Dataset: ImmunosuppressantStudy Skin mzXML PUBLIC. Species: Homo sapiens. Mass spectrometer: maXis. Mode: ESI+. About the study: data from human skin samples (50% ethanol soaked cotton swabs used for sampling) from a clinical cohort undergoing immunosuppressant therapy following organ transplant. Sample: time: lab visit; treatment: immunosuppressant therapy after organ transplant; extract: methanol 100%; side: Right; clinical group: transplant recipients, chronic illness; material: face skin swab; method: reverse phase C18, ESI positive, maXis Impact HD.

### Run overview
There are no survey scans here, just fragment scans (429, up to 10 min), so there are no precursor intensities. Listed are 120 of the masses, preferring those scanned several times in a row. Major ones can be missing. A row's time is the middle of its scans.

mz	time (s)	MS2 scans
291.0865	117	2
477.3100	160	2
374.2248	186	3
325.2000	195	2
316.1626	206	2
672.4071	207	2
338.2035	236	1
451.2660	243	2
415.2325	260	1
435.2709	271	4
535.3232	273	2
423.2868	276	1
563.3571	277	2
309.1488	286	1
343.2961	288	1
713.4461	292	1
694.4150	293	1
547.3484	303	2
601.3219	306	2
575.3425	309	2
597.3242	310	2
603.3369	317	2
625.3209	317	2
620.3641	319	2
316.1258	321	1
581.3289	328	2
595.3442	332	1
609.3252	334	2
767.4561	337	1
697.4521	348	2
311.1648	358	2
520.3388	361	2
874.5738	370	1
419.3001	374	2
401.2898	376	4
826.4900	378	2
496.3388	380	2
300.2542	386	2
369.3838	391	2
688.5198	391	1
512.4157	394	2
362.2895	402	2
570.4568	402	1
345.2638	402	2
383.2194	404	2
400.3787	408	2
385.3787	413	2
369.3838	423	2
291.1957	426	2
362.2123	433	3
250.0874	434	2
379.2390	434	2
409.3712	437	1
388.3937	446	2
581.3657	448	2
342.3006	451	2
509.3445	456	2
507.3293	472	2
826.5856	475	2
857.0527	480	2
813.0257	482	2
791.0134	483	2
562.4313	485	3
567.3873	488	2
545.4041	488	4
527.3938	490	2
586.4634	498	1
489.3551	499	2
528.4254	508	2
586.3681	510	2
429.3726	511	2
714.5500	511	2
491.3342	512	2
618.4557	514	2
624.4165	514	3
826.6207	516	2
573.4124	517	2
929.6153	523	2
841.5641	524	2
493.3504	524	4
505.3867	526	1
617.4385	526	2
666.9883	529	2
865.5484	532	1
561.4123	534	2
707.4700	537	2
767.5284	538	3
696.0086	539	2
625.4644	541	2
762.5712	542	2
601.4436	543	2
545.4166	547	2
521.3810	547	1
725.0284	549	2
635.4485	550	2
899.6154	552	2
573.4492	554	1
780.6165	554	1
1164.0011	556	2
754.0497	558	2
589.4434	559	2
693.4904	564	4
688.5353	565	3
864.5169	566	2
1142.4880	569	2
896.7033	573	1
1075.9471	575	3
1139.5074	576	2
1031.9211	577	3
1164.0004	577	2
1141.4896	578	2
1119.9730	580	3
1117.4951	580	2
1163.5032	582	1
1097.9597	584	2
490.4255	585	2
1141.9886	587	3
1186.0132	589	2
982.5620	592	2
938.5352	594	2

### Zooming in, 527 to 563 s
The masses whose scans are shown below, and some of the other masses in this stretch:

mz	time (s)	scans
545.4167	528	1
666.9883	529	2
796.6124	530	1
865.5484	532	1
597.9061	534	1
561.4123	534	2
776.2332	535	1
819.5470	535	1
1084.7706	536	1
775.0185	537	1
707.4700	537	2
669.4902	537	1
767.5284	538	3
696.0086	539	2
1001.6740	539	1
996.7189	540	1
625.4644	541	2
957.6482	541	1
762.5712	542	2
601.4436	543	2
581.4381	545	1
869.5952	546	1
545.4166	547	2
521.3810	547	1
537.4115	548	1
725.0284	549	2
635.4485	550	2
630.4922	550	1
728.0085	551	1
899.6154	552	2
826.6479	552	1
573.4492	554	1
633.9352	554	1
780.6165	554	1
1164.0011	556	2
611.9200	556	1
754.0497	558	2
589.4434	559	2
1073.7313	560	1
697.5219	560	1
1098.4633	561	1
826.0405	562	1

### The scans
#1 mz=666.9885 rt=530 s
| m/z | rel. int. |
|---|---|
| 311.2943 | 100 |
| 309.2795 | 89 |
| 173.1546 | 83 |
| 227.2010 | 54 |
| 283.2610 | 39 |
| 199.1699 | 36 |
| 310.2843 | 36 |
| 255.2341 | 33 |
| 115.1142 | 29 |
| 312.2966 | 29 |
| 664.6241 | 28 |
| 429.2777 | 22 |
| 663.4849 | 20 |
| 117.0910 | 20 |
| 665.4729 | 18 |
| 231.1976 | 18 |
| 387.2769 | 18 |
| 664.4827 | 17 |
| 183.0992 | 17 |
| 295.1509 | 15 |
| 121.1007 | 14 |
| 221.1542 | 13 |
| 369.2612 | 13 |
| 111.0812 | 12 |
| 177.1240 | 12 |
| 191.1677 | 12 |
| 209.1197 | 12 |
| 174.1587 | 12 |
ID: By mass alone: 173.1546 C10H21O2+, 121.1007 C9H13+, 111.0812 C7H11O+. Formula: undetermined. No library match.

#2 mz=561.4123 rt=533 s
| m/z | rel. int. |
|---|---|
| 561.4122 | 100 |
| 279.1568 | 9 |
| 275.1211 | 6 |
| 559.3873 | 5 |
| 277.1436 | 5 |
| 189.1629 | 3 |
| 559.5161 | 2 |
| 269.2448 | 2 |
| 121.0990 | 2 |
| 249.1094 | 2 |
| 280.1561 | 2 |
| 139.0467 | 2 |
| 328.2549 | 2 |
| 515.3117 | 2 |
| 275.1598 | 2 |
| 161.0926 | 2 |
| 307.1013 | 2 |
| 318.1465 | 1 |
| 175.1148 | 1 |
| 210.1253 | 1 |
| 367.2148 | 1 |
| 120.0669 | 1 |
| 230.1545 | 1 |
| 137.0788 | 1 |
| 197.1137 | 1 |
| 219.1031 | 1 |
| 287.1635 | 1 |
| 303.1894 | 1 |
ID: Tentative composition C32H58NaO6+. Another ion of the same compound would help confirm this.

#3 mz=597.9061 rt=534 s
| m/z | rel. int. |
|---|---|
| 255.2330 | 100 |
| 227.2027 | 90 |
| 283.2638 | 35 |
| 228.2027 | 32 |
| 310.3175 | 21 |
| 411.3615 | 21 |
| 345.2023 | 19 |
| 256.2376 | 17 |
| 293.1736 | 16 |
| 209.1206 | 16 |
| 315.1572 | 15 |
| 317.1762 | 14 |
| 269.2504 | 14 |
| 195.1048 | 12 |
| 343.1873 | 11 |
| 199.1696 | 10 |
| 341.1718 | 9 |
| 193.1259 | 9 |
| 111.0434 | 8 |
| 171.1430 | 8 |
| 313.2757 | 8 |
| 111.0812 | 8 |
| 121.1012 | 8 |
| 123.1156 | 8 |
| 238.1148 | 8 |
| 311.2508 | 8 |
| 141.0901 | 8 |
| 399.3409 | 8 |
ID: By mass alone: 121.1012 C9H13+, 111.0812 C7H11O+. Formula: undetermined. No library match.

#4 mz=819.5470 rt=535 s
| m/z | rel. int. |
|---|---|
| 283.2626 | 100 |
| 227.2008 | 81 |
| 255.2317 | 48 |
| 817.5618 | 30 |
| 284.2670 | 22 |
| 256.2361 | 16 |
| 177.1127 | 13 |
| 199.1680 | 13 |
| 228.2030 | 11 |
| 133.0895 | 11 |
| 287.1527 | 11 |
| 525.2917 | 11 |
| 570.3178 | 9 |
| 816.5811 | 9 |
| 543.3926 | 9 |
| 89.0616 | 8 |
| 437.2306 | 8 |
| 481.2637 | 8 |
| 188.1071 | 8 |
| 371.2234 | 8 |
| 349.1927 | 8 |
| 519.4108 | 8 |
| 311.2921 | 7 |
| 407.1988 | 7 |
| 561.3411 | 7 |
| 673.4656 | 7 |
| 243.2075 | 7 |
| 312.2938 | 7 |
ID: Tentative composition C43H79O14+.
Assigned peaks: 177.1127 C8H17O4+; 199.1680 C12H23O2+; 227.2008 C14H27O2+; 255.2317 C16H31O2+; 283.2626 C18H35O2+; 371.2234 C23H31O4+; 407.1988 C29H27O2+; 437.2306 C27H33O5+; 481.2637 C22H41O11+; 525.2917 C24H45O12+; 543.3926 C30H55O8+; 673.4656 C40H65O8+

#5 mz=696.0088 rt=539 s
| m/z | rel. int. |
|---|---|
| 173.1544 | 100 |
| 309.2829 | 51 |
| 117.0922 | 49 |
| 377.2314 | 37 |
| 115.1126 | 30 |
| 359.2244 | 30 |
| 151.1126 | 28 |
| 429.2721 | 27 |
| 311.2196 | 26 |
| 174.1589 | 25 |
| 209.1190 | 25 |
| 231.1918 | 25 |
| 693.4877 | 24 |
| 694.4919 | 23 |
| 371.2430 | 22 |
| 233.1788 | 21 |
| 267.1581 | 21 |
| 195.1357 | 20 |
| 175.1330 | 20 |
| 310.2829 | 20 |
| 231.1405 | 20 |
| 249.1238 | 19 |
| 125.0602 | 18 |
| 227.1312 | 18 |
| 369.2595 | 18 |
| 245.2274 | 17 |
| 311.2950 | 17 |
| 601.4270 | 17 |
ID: By mass alone: 173.1544 C10H21O2+, 151.1126 C10H15O+, 125.0602 C7H9O2+, 115.1126 C7H15O+. Formula: undetermined. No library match.

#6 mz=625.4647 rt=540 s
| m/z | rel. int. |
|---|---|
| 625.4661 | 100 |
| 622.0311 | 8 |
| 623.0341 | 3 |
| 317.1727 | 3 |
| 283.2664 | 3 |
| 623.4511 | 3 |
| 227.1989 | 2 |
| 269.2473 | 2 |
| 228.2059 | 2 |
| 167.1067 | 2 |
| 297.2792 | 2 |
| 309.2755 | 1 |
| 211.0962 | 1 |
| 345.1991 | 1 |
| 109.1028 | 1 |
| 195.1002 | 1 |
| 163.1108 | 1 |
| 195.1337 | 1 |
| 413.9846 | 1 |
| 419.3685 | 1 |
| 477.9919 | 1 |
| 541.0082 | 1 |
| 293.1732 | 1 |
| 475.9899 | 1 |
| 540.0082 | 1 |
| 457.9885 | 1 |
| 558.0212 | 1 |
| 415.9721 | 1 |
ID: Tentative composition C34H66NaO8+. Another ion of the same compound would help confirm this.

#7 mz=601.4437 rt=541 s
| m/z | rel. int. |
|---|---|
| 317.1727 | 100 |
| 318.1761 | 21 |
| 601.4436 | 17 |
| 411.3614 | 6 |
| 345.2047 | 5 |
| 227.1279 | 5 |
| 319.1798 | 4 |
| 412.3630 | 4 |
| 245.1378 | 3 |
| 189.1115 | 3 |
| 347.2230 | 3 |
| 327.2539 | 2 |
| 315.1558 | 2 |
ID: Tentative composition C37H61O6+. A better scan would help confirm this.

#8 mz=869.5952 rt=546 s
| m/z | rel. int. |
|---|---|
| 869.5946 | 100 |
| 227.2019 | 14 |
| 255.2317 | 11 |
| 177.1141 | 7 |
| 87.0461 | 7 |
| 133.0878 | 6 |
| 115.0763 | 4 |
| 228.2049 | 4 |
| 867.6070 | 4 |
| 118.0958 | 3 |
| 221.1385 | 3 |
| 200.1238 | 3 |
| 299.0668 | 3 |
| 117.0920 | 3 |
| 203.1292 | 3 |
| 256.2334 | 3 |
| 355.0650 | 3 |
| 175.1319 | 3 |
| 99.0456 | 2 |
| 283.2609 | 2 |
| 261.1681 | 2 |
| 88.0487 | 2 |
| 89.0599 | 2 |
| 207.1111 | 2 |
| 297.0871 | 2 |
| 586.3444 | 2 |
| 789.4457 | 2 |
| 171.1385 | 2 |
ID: By mass alone: 171.1385 C10H19O2+, 117.0920 C6H13O2+, 115.0763 C6H11O2+, 89.0599 C4H9O2+. Often a marker: 89.0599 (polyethylene glycol unit); isomers are possible. Formula: undetermined. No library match.

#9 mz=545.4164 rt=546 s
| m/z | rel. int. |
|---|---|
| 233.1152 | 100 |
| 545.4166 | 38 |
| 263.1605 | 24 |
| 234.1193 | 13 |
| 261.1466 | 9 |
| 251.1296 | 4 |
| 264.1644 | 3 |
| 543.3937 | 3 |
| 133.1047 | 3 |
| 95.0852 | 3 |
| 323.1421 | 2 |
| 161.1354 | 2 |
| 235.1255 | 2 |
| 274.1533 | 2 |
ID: Tentative composition C34H57O5+. A better scan would help confirm this.

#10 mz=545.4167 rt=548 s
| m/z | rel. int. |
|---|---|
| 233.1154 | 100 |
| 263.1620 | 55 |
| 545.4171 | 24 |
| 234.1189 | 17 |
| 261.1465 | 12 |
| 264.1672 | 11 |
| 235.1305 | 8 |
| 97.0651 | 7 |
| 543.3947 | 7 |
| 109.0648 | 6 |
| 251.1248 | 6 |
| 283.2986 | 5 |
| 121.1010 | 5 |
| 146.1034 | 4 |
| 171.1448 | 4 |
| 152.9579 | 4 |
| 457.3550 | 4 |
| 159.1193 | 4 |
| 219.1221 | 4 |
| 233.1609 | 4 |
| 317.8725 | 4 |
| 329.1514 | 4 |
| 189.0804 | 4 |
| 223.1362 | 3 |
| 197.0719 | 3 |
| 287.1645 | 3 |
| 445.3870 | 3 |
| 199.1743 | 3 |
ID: Tentative composition C34H57O5+. A better scan would help confirm this.

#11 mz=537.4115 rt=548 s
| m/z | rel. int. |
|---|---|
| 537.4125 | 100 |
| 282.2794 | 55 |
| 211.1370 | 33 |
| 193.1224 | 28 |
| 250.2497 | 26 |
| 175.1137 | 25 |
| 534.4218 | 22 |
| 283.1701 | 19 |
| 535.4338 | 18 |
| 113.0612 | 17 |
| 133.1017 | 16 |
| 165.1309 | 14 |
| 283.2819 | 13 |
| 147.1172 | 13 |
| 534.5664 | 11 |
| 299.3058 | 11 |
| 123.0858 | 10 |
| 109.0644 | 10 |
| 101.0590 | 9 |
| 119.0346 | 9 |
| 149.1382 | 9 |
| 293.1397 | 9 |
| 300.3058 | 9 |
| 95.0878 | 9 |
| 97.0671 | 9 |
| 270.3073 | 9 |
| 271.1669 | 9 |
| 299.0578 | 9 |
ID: By mass alone: 147.1172 C11H15+, 133.1017 C10H13+. Formula: undetermined. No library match.

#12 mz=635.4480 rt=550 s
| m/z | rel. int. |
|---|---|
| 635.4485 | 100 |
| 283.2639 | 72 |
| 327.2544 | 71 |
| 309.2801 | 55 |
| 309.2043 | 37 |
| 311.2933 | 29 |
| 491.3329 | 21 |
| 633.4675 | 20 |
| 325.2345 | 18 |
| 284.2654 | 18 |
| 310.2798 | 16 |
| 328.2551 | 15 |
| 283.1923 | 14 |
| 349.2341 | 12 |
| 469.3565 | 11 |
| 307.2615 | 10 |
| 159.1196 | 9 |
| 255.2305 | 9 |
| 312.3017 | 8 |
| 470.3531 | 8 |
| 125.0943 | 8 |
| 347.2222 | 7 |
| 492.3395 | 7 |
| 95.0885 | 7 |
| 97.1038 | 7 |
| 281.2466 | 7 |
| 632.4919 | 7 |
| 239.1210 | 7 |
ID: Formula: undetermined. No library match.

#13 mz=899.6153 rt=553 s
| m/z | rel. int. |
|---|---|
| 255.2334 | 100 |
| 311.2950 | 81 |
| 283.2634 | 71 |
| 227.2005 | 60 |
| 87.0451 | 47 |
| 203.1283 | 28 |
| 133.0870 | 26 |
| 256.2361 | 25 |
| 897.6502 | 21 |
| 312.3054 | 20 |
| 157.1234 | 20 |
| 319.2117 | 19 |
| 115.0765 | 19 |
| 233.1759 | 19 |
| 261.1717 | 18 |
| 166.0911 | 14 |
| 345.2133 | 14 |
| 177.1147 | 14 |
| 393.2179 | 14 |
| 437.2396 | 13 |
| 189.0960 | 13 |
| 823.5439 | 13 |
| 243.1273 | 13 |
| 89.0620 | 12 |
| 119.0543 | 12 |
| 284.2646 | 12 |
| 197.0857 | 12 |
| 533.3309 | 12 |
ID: By mass alone: 157.1234 C9H17O2+, 133.0870 C6H13O3+, 87.0451 C4H7O2+. Often a marker: 133.0870 (polyethylene glycol unit); isomers are possible. Formula: undetermined. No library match.

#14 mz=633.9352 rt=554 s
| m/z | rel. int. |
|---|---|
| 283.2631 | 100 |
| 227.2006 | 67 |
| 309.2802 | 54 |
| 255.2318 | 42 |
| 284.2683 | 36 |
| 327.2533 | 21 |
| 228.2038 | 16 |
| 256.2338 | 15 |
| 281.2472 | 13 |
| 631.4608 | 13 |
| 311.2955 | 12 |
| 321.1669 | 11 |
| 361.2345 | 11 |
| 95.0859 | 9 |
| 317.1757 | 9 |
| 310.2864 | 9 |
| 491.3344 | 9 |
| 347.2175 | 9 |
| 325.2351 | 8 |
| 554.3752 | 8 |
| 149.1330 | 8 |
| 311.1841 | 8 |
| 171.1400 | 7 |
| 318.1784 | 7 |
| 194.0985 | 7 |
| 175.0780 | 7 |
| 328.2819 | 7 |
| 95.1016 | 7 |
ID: By mass alone: 149.1330 C11H17+, 95.0859 C7H11+. Formula: undetermined. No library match.

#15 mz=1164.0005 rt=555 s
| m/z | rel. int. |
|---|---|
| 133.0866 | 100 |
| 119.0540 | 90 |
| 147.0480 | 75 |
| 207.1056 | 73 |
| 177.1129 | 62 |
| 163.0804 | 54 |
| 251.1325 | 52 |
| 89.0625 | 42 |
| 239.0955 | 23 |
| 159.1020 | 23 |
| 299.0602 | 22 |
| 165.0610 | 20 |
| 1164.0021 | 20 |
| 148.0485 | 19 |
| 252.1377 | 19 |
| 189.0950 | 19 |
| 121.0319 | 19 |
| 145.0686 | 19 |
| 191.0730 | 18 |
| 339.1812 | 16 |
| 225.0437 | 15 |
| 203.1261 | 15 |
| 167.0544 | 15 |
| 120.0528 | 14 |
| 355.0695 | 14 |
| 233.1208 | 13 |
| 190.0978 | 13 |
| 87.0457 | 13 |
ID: By mass alone: 159.1020 C8H15O3+, 133.0866 C6H13O3+. Often a marker: 133.0866 (polyethylene glycol unit); isomers are possible. Formula: undetermined. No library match.

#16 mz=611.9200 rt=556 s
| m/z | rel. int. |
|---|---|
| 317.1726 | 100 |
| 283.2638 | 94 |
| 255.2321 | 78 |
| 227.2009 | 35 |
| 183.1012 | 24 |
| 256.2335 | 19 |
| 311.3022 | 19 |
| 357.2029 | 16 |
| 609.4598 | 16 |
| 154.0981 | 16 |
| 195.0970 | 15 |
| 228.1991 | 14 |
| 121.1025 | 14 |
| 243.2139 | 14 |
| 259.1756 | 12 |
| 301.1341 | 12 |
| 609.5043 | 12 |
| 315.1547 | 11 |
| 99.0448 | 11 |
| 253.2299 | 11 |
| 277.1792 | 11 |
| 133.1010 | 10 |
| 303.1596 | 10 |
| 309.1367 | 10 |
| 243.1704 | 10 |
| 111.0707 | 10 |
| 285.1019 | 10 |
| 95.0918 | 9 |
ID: By mass alone: 133.1010 C10H13+, 99.0448 C5H7O2+. Formula: undetermined. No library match.

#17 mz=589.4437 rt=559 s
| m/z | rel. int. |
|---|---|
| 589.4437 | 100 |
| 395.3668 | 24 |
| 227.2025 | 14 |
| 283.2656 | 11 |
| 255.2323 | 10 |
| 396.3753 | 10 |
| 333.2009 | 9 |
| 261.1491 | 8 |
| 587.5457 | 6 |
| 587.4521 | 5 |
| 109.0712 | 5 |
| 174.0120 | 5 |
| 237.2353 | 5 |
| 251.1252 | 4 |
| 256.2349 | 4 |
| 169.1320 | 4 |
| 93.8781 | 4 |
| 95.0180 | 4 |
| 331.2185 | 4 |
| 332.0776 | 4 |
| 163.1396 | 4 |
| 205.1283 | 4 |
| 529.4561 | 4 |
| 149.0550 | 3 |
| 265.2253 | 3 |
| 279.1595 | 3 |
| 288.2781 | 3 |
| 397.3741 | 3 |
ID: Tentative composition C36H61O6+. A better scan would help confirm this.

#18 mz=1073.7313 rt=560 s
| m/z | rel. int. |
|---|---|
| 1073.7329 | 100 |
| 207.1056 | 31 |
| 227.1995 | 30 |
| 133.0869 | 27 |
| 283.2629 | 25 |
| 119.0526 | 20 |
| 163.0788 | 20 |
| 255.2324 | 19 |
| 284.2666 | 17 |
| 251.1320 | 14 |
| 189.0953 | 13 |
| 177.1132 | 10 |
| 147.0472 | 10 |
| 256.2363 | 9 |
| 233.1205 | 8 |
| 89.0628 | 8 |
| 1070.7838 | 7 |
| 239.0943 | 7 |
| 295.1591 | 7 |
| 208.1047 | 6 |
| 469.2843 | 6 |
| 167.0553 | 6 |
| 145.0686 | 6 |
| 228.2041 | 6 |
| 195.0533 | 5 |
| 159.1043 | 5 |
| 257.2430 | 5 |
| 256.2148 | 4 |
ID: By mass alone: 133.0869 C6H13O3+. Often a marker: 133.0869 (polyethylene glycol unit); isomers are possible. Formula: undetermined. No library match.

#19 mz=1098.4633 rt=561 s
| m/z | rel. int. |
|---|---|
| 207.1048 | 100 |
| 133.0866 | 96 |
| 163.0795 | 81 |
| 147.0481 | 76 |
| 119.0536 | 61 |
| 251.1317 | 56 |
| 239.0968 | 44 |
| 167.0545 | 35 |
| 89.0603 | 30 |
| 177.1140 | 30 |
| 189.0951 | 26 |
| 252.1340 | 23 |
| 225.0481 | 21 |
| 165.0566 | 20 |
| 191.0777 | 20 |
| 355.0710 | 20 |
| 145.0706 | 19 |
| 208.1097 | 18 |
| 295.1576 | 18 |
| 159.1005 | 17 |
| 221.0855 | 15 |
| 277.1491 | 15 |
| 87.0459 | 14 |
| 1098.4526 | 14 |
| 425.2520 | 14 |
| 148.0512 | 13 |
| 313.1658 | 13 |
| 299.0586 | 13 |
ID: By mass alone: 133.0866 C6H13O3+, 89.0603 C4H9O2+. Often a marker: 133.0866 (polyethylene glycol unit), 89.0603 (polyethylene glycol unit); isomers are possible. Formula: undetermined. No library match.

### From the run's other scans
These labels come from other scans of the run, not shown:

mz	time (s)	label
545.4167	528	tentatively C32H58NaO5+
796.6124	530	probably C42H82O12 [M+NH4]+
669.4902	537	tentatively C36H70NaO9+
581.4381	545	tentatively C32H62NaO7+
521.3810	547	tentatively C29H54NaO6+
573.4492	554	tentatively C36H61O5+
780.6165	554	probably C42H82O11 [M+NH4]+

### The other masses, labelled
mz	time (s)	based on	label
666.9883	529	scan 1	not assigned
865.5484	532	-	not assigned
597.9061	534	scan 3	not assigned
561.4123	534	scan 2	tentatively C32H58NaO6+
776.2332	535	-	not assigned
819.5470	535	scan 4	tentatively C43H79O14+
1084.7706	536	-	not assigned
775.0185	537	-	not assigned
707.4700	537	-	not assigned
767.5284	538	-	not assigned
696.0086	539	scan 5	not assigned
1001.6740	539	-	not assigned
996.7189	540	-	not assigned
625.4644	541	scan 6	tentatively C34H66NaO8+
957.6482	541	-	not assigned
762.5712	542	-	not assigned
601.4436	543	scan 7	tentatively C37H61O6+
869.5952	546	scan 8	not assigned
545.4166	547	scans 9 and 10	tentatively C34H57O5+
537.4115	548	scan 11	not assigned
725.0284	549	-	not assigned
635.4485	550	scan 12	not assigned
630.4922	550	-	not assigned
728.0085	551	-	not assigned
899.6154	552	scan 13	not assigned
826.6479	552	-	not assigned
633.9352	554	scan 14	not assigned
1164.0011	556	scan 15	not assigned
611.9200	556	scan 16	not assigned
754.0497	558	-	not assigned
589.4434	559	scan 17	tentatively C36H61O6+
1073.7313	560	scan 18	not assigned
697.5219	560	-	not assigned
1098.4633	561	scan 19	not assigned
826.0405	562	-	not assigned